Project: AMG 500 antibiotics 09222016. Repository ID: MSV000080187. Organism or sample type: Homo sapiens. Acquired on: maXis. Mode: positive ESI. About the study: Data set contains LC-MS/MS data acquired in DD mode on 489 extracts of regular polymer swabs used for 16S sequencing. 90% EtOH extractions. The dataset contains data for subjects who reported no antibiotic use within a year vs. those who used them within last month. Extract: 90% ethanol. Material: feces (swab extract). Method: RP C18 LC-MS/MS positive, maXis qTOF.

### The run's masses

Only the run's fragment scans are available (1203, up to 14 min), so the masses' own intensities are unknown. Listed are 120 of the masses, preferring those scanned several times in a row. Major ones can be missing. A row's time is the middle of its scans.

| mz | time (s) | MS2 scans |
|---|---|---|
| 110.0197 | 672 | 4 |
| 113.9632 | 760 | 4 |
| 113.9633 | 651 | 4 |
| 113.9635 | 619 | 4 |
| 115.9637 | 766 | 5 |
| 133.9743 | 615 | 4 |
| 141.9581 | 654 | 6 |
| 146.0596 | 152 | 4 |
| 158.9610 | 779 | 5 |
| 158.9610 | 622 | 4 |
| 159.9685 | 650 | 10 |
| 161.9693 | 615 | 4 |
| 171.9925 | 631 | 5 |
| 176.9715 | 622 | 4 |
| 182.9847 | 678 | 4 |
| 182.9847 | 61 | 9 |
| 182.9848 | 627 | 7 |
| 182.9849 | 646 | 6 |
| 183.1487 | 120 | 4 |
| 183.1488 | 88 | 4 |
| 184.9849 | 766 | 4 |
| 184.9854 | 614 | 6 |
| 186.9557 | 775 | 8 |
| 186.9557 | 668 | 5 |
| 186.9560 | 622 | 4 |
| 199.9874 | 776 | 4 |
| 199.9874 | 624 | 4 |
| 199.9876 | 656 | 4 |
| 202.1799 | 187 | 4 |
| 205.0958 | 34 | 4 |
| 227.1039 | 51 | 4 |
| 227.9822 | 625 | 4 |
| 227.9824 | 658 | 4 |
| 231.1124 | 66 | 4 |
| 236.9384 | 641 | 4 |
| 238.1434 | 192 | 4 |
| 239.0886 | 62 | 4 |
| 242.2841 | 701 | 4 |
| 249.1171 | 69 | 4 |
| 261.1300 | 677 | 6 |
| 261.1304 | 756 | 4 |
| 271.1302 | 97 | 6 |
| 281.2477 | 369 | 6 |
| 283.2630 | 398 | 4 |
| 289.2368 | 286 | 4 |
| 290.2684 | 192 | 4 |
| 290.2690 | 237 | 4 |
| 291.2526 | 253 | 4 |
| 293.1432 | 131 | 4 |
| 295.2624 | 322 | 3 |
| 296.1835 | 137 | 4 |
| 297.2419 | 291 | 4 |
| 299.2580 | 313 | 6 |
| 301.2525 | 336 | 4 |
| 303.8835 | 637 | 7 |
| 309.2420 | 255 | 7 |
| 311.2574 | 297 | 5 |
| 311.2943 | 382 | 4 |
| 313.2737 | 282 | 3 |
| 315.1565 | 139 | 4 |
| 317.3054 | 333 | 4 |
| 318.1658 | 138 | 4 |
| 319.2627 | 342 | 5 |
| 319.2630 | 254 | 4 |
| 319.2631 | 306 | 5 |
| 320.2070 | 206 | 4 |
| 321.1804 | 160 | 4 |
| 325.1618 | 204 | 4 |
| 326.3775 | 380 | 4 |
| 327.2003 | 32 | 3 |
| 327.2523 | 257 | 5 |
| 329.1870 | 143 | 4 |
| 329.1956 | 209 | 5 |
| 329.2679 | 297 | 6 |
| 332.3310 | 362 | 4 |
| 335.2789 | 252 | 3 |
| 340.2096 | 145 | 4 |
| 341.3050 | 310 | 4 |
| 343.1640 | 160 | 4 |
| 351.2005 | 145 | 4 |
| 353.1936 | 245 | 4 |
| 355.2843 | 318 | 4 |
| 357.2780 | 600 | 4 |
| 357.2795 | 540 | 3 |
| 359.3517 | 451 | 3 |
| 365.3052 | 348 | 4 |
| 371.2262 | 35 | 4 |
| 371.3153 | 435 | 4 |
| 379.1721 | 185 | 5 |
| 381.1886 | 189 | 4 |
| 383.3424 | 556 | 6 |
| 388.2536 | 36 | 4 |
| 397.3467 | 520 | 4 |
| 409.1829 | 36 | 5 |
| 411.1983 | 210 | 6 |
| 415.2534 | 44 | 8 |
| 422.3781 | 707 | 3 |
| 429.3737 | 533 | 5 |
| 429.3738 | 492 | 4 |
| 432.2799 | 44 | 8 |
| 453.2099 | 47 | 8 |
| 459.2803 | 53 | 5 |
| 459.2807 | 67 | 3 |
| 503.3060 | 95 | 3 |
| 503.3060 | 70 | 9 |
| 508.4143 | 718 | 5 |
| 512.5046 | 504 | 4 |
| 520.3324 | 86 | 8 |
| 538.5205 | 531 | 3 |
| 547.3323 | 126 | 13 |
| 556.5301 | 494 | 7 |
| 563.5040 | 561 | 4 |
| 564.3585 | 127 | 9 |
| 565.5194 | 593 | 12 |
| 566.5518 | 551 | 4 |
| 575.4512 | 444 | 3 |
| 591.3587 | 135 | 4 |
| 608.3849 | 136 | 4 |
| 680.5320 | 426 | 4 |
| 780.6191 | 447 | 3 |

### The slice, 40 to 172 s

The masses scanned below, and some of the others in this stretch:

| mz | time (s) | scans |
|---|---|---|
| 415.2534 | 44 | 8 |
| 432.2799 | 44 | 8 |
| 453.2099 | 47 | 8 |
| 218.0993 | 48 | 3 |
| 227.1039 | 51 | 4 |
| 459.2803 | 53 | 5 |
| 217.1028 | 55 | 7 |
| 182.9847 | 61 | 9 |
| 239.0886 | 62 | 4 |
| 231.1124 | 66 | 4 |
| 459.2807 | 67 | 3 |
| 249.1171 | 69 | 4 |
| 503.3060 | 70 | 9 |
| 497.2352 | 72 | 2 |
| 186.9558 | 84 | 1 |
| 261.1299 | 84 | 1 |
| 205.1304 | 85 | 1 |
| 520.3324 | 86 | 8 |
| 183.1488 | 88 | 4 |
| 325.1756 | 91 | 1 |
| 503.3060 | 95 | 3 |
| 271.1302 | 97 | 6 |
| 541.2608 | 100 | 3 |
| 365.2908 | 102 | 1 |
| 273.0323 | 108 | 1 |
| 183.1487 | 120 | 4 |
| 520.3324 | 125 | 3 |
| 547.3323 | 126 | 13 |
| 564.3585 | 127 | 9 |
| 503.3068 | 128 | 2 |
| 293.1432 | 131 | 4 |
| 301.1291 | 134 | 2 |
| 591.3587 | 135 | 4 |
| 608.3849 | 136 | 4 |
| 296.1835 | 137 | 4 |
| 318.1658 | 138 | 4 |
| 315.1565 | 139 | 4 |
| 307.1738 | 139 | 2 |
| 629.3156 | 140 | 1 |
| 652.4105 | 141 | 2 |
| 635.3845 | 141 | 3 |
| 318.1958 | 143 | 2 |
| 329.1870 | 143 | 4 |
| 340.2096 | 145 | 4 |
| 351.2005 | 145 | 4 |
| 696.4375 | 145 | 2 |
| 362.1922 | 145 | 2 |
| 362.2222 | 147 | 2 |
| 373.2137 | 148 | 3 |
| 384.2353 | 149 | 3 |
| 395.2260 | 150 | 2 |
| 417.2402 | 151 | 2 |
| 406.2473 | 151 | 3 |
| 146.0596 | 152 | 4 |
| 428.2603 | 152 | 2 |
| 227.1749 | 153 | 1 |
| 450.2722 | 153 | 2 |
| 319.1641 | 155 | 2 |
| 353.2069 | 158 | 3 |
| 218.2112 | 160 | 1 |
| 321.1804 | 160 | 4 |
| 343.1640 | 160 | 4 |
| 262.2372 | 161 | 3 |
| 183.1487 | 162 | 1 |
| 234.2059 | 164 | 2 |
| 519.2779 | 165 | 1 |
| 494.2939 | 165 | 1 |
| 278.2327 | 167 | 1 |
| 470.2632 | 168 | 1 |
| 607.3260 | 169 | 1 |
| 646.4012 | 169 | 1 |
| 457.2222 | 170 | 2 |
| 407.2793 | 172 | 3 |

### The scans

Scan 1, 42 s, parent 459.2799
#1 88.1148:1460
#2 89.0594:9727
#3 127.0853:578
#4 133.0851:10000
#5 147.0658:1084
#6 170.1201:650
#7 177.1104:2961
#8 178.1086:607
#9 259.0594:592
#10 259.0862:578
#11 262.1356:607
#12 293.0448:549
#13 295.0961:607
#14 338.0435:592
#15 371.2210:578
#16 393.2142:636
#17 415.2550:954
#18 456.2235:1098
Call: Likely decaethylene glycol, OCCOCCOCCOCCOCCOCCOCCOCCOCCOCCO (C20H42O11, [M+H]+). Estimated probability 0.82. Likely class: Organooxygen compounds.
Peak formulas, by exact mass: 89.0594 = C4H9O2+ from *CCOCCO; 133.0851 = C6H13O3+ from *CCOCCOCCO; 147.0658 = C6H11O4+; 177.1104 = C8H17O4+ from *CCOCCOCCOCCO; 415.2550 = C18H39O10+ loss of C2H4O
Possible structures for C20H42O11 [M+H]+ (probability): 82% decaethylene glycol, OCCOCCOCCOCCOCCOCCOCCOCCOCCOCCO; 18% something else

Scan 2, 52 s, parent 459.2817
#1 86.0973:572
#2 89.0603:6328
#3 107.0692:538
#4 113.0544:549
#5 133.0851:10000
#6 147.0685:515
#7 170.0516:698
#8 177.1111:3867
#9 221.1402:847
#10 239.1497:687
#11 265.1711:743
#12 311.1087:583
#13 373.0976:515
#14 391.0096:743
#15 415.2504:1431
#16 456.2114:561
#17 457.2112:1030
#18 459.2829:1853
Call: Tentatively decaethylene glycol, OCCOCCOCCOCCOCCOCCOCCOCCOCCOCCO (C20H42O11, [M+H]+). Estimated probability 0.60. Likely class: Organooxygen compounds.
Peak formulas, by exact mass: 89.0603 = C4H9O2+; 107.0692 = C4H11O3+; 133.0851 = C6H13O3+; 177.1111 = C8H17O4+; 239.1497 = C10H23O6+; 415.2504 = C18H39O10+ loss of C2H4O; 459.2829 = C20H43O11+ (precursor)
Possible structures for C20H42O11 [M+H]+ (probability): 60% decaethylene glycol, OCCOCCOCCOCCOCCOCCOCCOCCOCCOCCO; 40% something else

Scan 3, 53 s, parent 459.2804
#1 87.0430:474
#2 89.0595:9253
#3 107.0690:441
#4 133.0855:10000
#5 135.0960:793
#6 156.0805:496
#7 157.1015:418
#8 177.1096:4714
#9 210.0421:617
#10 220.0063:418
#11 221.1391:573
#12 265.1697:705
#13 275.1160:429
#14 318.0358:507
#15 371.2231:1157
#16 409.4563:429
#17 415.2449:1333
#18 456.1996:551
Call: Likely decaethylene glycol, OCCOCCOCCOCCOCCOCCOCCOCCOCCOCCO (C20H42O11, [M+H]+). A better scan would help confirm this. Estimated probability 0.71.
Peak formulas, by exact mass: 87.0430 = C4H7O2+; 89.0595 = C4H9O2+ from *CCOCCO; 107.0690 = C4H11O3+ from *OCCOCCO; 133.0855 = C6H13O3+ from *CCOCCOCCO; 157.1015 = C12H13+; 221.1391 = C10H21O5+ from *CCOCCOCCOCCOCCO
Possible structures for C20H42O11 [M+H]+ (probability): 71% decaethylene glycol, OCCOCCOCCOCCOCCOCCOCCOCCOCCOCCO; 29% something else

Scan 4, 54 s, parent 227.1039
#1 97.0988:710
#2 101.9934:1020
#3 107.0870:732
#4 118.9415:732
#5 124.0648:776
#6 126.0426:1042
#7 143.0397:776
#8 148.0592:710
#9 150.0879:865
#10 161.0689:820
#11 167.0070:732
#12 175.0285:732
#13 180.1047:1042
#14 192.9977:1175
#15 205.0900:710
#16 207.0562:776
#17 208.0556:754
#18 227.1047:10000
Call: Tentative composition C13H16NaO2+. Another ion of the same compound would help confirm this.

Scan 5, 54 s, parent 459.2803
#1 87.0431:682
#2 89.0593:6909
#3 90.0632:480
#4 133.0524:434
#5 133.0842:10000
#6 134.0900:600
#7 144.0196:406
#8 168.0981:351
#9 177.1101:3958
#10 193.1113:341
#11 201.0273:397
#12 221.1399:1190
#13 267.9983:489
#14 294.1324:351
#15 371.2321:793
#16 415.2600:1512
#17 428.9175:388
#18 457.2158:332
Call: Ion formula C20H43O11+; adduct and structure open. A better scan would help confirm this. Some main peaks are unassigned, so the spectrum may be mixed.

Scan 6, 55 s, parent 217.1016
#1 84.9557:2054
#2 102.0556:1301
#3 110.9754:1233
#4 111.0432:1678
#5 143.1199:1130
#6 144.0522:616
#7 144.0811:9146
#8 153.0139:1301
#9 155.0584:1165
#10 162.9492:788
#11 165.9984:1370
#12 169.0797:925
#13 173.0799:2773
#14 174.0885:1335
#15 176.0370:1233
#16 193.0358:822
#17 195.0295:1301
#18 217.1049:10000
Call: Small ions: 102.0556 C4H8NO2+.

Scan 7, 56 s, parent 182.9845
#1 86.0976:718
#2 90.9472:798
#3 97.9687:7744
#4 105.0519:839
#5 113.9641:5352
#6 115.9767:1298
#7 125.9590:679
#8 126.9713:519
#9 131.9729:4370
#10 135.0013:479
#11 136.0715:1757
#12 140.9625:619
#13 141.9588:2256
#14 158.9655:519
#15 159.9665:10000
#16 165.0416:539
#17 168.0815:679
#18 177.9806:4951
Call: Likely inorganic or metal-containing ion. Estimated probability 0.80.

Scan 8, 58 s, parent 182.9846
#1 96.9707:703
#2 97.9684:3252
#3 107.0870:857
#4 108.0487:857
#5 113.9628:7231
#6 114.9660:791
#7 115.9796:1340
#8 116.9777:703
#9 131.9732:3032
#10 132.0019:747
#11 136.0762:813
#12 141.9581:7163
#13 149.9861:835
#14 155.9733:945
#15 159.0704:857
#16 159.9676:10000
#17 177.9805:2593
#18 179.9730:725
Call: Likely inorganic or metal-containing ion. Estimated probability 0.80.

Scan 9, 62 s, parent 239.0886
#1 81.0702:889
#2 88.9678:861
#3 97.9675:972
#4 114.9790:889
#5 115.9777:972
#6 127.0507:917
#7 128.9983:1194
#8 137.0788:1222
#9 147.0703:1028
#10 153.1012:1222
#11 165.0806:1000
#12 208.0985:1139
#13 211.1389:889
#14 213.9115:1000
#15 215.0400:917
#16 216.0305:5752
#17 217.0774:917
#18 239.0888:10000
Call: Small ions: 81.0702 C6H9+.

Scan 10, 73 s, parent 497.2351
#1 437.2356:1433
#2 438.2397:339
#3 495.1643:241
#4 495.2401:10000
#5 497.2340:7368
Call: Tentative composition C20H42KO11+. Another ion of the same compound would help confirm this.

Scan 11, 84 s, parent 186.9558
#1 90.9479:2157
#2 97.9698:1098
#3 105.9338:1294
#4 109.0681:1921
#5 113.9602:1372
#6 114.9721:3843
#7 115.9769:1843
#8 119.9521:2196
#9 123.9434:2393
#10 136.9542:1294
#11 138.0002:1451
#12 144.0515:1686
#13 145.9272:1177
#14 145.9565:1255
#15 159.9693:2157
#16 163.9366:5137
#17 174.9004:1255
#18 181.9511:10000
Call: Likely inorganic or metal-containing ion. Estimated probability 0.80.

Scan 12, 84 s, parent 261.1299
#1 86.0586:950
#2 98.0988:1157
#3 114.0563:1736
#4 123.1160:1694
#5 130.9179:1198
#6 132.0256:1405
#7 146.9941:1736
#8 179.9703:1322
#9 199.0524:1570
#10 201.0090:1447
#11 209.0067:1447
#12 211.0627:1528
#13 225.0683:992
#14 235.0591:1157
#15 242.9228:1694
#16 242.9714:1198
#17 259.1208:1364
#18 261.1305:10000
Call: Ion formula C10H22NaO6+; adduct and structure open. Another ion of the same compound would help confirm this. Some main peaks are unassigned, so the spectrum may be mixed.

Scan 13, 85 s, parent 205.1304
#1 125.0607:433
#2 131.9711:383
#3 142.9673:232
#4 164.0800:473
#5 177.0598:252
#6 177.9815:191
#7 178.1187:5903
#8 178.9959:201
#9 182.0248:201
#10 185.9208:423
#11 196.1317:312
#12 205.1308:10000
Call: Ion formula C10H18N2NaO+; adduct and structure open. A better scan would help confirm this. Estimated probability 0.92.
Peak formulas, by exact mass: 178.1187 = C9H17NNaO+ loss of HCN; 205.1308 = C10H18N2NaO+ (precursor)

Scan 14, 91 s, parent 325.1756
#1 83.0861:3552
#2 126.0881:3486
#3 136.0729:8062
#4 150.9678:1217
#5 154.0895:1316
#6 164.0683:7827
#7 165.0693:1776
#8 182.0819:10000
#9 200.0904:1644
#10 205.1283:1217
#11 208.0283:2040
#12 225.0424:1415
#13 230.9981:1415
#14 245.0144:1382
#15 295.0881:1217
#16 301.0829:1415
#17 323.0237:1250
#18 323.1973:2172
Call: Tentative composition C16H25N2O5+. Estimated probability 0.59.
Peak formulas, by exact mass: 83.0861 = C6H11+; 182.0819 = C9H12NO3+ loss of C7H13NO2; 200.0904 = C9H14NO4+ loss of C7H11NO
Possible structures for C16H24N2O5 [M+H]+ (probability): 7% CC(C)CC(NC(=O)C(O)C(N)Cc1ccc(O)cc1)C(=O)O; 3% O=C(NCCCCCCO)ON1C(=O)C2C3CCC(C3)C2C1=O; 90% something else

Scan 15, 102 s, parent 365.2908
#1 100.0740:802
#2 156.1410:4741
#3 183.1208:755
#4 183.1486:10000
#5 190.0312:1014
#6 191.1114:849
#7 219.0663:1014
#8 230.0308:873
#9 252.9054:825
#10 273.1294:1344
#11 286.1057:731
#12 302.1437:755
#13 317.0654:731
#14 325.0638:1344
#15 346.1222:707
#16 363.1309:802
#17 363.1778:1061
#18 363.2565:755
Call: Ion formula C20H37N4O2+; adduct and structure open. A better scan would help confirm this. Some main peaks are unassigned, so the spectrum may be mixed.

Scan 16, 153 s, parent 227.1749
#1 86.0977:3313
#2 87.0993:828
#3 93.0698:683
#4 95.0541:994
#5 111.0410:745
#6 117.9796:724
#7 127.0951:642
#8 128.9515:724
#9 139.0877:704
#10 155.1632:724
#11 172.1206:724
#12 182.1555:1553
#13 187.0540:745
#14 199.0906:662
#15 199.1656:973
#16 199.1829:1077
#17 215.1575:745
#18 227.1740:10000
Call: Tentative composition C12H23N2O2+.

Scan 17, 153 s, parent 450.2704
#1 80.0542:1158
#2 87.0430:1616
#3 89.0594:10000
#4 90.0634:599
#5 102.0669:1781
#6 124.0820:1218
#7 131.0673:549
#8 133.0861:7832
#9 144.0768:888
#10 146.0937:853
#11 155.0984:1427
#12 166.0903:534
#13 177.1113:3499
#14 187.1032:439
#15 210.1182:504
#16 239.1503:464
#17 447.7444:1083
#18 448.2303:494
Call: Tentative composition C21H40NO9+. Another ion of the same compound would help confirm this. Estimated probability 0.78.
Peak formulas, by exact mass: 87.0430 = C4H7O2+; 89.0594 = C4H9O2+; 133.0861 = C6H13O3+; 177.1113 = C8H17O4+

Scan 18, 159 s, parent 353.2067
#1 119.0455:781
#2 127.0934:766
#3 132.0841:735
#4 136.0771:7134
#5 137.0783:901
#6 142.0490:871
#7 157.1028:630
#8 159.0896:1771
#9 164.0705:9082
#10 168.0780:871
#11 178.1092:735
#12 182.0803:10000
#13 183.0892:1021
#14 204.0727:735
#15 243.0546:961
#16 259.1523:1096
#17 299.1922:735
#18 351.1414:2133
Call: Tentative composition C18H29N2O5+. A better scan would help confirm this. Estimated probability 0.70.
Peak formulas, by exact mass: 119.0455 = C3H7N2O3+; 142.0490 = C6H8NO3+; 164.0705 = C9H10NO2+ loss of C9H19NO3; 182.0803 = C9H12NO3+ loss of C9H17NO2; 183.0892 = C9H13NO3+•; 259.1523 = C13H23O5+ loss of C5H6N2

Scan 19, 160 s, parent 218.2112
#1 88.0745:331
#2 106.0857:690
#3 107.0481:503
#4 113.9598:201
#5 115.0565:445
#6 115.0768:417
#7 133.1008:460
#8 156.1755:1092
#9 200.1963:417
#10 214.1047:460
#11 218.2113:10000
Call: Ion formula C12H28NO2+; adduct and structure open.

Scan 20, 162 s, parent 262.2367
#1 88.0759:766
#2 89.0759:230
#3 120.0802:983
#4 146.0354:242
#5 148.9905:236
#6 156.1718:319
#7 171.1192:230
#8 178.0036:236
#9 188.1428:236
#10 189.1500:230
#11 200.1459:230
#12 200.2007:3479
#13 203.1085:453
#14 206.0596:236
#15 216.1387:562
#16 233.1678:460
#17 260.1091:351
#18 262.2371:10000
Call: Ion C14H32NO3+, likely [M+H]+ of C14H31NO3; structure open. Estimated probability 0.81.
Peak formulas, by exact mass: 88.0759 = C4H10NO+ loss of C10H22O2; 200.2007 = C12H26NO+ loss of C2H6O2; 262.2371 = C14H32NO3+ (precursor)

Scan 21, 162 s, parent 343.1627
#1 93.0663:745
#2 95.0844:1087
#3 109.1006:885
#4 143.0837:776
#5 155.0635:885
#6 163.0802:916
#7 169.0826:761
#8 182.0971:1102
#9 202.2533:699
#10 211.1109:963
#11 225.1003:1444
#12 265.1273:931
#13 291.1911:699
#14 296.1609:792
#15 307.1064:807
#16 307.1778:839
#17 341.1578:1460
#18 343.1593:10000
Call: Ion C17H24N2NaO4+, likely [M+Na]+ of C17H24N2O4; structure open. Another ion of the same compound would help confirm this. Estimated probability 0.85.
Peak formulas, by exact mass: 95.0844 = C7H11+; 109.1006 = C8H13+; 169.0826 = C7H14NaO3+ loss of C10H10N2O; 182.0971 = C13H12N+; 211.1109 = C15H15O+; 343.1593 = C17H24N2NaO4+ (precursor)

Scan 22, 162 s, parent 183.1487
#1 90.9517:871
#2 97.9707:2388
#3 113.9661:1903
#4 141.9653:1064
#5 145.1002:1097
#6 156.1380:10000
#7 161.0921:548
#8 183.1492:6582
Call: Ion C10H19N2O+, likely [M+H]+ of C10H18N2O; structure open. Estimated probability 0.84.
Peak formulas, by exact mass: 156.1380 = C9H18NO+ loss of HCN; 183.1492 = C10H19N2O+ (precursor)

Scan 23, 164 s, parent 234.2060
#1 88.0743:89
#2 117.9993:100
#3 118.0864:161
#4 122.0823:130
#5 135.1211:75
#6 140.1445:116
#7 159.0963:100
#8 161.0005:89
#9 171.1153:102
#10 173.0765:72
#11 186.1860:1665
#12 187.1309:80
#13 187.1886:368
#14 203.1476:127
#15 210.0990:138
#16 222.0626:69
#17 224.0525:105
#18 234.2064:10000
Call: Ion C12H28NO3+, likely [M+H]+ of C12H27NO3; structure open. A better scan would help confirm this. Estimated probability 0.71.
Peak formulas, by exact mass: 88.0743 = C4H10NO+ loss of C8H18O2; 118.0864 = C5H12NO2+ loss of C7H16O; 186.1860 = C11H24NO+ loss of CH4O2; 234.2064 = C12H28NO3+ (precursor)

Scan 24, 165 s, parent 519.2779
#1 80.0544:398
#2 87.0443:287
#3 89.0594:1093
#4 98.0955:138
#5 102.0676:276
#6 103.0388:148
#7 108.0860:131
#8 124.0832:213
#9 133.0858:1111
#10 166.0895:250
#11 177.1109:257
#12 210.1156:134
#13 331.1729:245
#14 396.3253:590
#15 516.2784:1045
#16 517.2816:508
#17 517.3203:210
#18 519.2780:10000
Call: Tentative composition C23H44NaO11+. Another ion of the same compound would help confirm this.

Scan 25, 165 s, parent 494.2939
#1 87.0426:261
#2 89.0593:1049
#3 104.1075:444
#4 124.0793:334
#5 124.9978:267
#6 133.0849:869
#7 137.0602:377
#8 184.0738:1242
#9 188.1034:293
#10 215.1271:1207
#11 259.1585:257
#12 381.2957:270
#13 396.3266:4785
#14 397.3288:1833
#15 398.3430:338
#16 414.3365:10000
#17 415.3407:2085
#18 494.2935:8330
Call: Ion C27H44NO5S+, likely [M+H]+ of C27H43NO5S; structure open. Estimated probability 0.77.
Peak formulas, by exact mass: 104.1075 = C5H14NO+; 215.1271 = C11H19O4+; 396.3266 = C27H42NO+ loss of H2O4S; 414.3365 = C27H44NO2+ loss of SO3; 494.2935 = C27H44NO5S+ (precursor)

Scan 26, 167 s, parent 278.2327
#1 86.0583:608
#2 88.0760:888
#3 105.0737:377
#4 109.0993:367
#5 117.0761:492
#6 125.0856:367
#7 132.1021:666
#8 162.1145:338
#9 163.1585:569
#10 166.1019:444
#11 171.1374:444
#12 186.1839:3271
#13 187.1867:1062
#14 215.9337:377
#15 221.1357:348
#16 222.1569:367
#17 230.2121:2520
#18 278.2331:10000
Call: Ion formula C14H32NO4+; adduct and structure open. A better scan would help confirm this. Estimated probability 0.95.
Peak formulas, by exact mass: 88.0760 = C4H10NO+ loss of C10H22O3; 132.1021 = C6H14NO2+ loss of C8H18O2; 186.1839 = C11H24NO+ loss of C3H8O3; 230.2121 = C13H28NO2+ loss of CH4O2; 278.2331 = C14H32NO4+ (precursor)
Possible structures for C14H31NO4 [M+H]+ (probability): 18% 3-[2,3-dihydroxypropyl(octyl)amino]propane-1,2-diol, CCCCCCCCN(CC(O)CO)CC(O)CO; 12% CCCCCCCC[N+]([O-])(CCO)CCOCCO (in silico); 70% something else

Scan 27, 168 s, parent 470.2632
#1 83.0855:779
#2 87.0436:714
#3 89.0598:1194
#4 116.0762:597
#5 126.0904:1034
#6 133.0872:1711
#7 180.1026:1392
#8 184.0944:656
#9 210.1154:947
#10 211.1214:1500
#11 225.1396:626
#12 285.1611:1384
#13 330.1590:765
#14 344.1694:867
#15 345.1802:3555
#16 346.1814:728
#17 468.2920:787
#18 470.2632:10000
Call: Small ions: 89.0598 C4H9O2+, 87.0436 C4H7O2+, 83.0855 C6H11+.

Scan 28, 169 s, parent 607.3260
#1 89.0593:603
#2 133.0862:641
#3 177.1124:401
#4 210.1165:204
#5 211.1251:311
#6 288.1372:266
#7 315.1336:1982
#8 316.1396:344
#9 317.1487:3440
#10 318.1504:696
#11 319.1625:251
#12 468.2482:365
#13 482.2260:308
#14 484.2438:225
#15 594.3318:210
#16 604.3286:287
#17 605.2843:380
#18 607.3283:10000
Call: Tentative composition C27H52NaO13+. Another ion of the same compound would help confirm this. Estimated probability 0.64.
Peak formulas, by exact mass: 89.0593 = C4H9O2+; 133.0862 = C6H13O3+; 177.1124 = C8H17O4+; 607.3283 = C27H52NaO13+ (precursor)

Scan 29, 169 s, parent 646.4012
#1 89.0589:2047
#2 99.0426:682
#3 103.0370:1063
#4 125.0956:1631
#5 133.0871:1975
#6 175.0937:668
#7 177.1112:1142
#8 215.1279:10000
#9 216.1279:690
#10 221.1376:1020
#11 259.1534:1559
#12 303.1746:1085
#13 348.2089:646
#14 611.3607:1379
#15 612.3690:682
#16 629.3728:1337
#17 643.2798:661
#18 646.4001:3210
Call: Tentative composition C29H60NO14+. Estimated probability 0.58.
Peak formulas, by exact mass: 89.0589 = C4H9O2+; 99.0426 = C5H7O2+; 125.0956 = C8H13O+; 177.1112 = C8H17O4+; 215.1279 = C11H19O4+; 221.1376 = C10H21O5+; 259.1534 = C13H23O5+; 303.1746 = C22H23O+; 611.3607 = C29H55O13+ loss of H2O + NH3; 629.3728 = C29H57O14+ loss of NH3; 646.4001 = C29H60NO14+ (precursor)
Possible structures for C29H56O14 [M+NH4]+ (probability): 46% C#CCOCCOCCOCCOCCOCCOCCOCCOCCOCCOCCOCCOCCOCCO; 54% something else

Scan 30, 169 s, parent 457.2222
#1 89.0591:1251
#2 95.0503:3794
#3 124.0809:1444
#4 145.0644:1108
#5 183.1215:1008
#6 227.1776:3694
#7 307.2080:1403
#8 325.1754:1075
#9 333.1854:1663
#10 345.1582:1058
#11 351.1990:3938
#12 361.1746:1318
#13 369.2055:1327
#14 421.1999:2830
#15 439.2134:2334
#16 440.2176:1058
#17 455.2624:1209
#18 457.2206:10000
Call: Tentative composition C26H33O7+.

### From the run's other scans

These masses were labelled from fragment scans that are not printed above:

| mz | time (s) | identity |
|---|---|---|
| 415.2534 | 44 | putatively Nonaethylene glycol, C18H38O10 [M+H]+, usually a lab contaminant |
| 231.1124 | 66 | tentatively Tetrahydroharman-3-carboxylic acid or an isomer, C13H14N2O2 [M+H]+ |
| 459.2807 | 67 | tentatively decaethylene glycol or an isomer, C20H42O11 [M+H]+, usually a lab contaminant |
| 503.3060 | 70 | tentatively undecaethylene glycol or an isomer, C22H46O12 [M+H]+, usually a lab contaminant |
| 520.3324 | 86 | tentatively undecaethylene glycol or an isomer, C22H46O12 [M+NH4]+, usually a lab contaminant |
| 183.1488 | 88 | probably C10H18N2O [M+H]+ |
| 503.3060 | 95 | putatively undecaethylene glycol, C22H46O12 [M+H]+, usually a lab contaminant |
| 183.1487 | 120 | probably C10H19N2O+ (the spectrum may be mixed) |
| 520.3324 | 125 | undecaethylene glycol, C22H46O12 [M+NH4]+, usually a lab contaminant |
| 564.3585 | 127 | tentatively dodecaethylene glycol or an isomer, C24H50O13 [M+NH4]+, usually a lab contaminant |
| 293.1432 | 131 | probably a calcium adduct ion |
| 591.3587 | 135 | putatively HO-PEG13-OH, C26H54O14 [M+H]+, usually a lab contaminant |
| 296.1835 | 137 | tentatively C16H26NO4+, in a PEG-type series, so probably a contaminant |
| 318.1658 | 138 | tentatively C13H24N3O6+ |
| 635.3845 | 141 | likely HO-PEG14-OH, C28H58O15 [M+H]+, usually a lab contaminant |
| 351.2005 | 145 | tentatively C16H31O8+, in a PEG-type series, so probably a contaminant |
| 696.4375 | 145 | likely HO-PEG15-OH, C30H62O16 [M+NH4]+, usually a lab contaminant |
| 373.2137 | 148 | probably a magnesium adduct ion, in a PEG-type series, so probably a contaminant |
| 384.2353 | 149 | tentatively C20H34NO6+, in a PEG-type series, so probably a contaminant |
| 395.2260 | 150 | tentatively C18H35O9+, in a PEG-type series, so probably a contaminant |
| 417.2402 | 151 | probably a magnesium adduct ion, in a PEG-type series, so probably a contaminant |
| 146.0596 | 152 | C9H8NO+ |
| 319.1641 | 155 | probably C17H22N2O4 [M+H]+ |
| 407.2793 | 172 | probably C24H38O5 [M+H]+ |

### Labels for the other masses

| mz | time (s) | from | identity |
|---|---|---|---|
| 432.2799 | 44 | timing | probably [M+NH4]+ of the molecule that gives 415.2534 (putatively Nonaethylene glycol), usually a lab contaminant |
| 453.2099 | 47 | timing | probably [M+K]+ of the molecule that gives 415.2534 (putatively Nonaethylene glycol), usually a lab contaminant |
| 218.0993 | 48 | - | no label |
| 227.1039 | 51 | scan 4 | tentatively C13H16NaO2+ |
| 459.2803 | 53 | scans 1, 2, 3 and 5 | likely decaethylene glycol, C20H42O11 [M+H]+, usually a lab contaminant |
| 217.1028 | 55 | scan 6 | no label |
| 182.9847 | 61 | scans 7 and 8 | probably an inorganic or metal-containing ion |
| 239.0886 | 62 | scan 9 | no label |
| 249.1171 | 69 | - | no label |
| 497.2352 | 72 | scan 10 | tentatively C20H42KO11+, in a PEG-type series, so probably a contaminant |
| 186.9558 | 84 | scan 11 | probably an inorganic or metal-containing ion |
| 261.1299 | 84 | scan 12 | probably C10H22NaO6+ (the spectrum may be mixed) |
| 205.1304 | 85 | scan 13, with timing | probably [M+Na]+ of the molecule that gives 183.1488 (C10H18N2O) |
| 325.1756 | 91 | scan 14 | tentatively C16H25N2O5+ |
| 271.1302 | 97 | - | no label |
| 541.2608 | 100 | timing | probably [M+K]+ of the molecule that gives 503.3060 (putatively undecaethylene glycol), usually a lab contaminant |
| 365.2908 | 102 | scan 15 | probably C20H37N4O2+ (the spectrum may be mixed) |
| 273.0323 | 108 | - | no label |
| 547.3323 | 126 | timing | probably [M+H]+ of the molecule that gives 564.3585 (tentatively dodecaethylene glycol or an isomer), usually a lab contaminant |
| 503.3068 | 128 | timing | probably [M+H]+ of the molecule that gives 520.3324 (undecaethylene glycol), usually a lab contaminant |
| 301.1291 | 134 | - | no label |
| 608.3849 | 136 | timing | probably [M+NH4]+ of the molecule that gives 591.3587 (putatively HO-PEG13-OH), usually a lab contaminant |
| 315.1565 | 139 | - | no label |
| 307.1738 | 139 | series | likely a PEG-type polymer or detergent, one of a series 44.026 Da apart in neutral mass |
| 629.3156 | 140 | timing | probably [M+K]+ of the molecule that gives 591.3587 (putatively HO-PEG13-OH), usually a lab contaminant |
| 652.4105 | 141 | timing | probably [M+NH4]+ of the molecule that gives 635.3845 (likely HO-PEG14-OH), usually a lab contaminant |
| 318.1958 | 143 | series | likely a PEG-type polymer or detergent, one of a series 44.026 Da apart in neutral mass |
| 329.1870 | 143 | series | likely a PEG-type polymer or detergent, one of a series 44.026 Da apart in neutral mass |
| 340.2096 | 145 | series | likely a PEG-type polymer or detergent, one of a series 44.026 Da apart in neutral mass |
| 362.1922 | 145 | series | likely a PEG-type polymer or detergent, one of a series 44.026 Da apart in neutral mass |
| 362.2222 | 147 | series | likely a PEG-type polymer or detergent, one of a series 44.026 Da apart in neutral mass |
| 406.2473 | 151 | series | likely a PEG-type polymer or detergent, one of a series 44.026 Da apart in neutral mass |
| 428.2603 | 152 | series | likely a PEG-type polymer or detergent, one of a series 44.026 Da apart in neutral mass |
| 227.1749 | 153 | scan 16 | tentatively C12H23N2O2+ |
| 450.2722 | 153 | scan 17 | tentatively C21H40NO9+, in a PEG-type series, so probably a contaminant |
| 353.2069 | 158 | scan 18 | tentatively C18H29N2O5+ |
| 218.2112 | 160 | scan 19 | probably C12H28NO2+ |
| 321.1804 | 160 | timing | probably [M+H]+ of the molecule that gives 343.1640 (C17H24N2O4) |
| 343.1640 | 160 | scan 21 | probably C17H24N2O4 [M+Na]+ |
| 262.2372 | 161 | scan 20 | probably C14H31NO3 [M+H]+ |
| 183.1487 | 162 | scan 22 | probably C10H18N2O [M+H]+ |
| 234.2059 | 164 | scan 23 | probably C12H27NO3 [M+H]+ |
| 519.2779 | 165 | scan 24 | tentatively C23H44NaO11+ |
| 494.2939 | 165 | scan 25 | probably C27H43NO5S [M+H]+ |
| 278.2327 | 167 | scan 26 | probably C14H32NO4+ |
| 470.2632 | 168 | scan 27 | no label |
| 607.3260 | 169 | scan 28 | tentatively C27H52NaO13+ |
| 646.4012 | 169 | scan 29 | tentatively C29H60NO14+ |
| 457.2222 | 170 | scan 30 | tentatively C26H33O7+ |

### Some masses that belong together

- At 44 s, 3 masses probably come from one molecule, putatively Nonaethylene glycol (C18H38O10), usually a lab contaminant: 415.2534 [M+H]+, 432.2799 [M+NH4]+ and 453.2099 [M+K]+.
- At 88 s, 2 masses probably come from one molecule, C10H18N2O: 183.1488 [M+H]+ and 205.1304 [M+Na]+.
- At 95 s, 2 masses probably come from one molecule, putatively undecaethylene glycol (C22H46O12), usually a lab contaminant: 503.3060 [M+H]+ and 541.2608 [M+K]+.
- At 125 s, 2 masses probably come from one molecule, undecaethylene glycol (C22H46O12), usually a lab contaminant: 520.3324 [M+NH4]+ and 503.3068 [M+H]+.
- At 127 s, 2 masses probably come from one molecule, tentatively dodecaethylene glycol or an isomer (C24H50O13), usually a lab contaminant: 564.3585 [M+NH4]+ and 547.3323 [M+H]+.
- At 135 s, 3 masses probably come from one molecule, putatively HO-PEG13-OH (C26H54O14), usually a lab contaminant: 591.3587 [M+H]+, 608.3849 [M+NH4]+ and 629.3156 [M+K]+.
- At 141 s, 2 masses probably come from one molecule, likely HO-PEG14-OH (C28H58O15), usually a lab contaminant: 635.3845 [M+H]+ and 652.4105 [M+NH4]+.
- At 160 s, 2 masses probably come from one molecule, C17H24N2O4: 343.1640 [M+Na]+ and 321.1804 [M+H]+.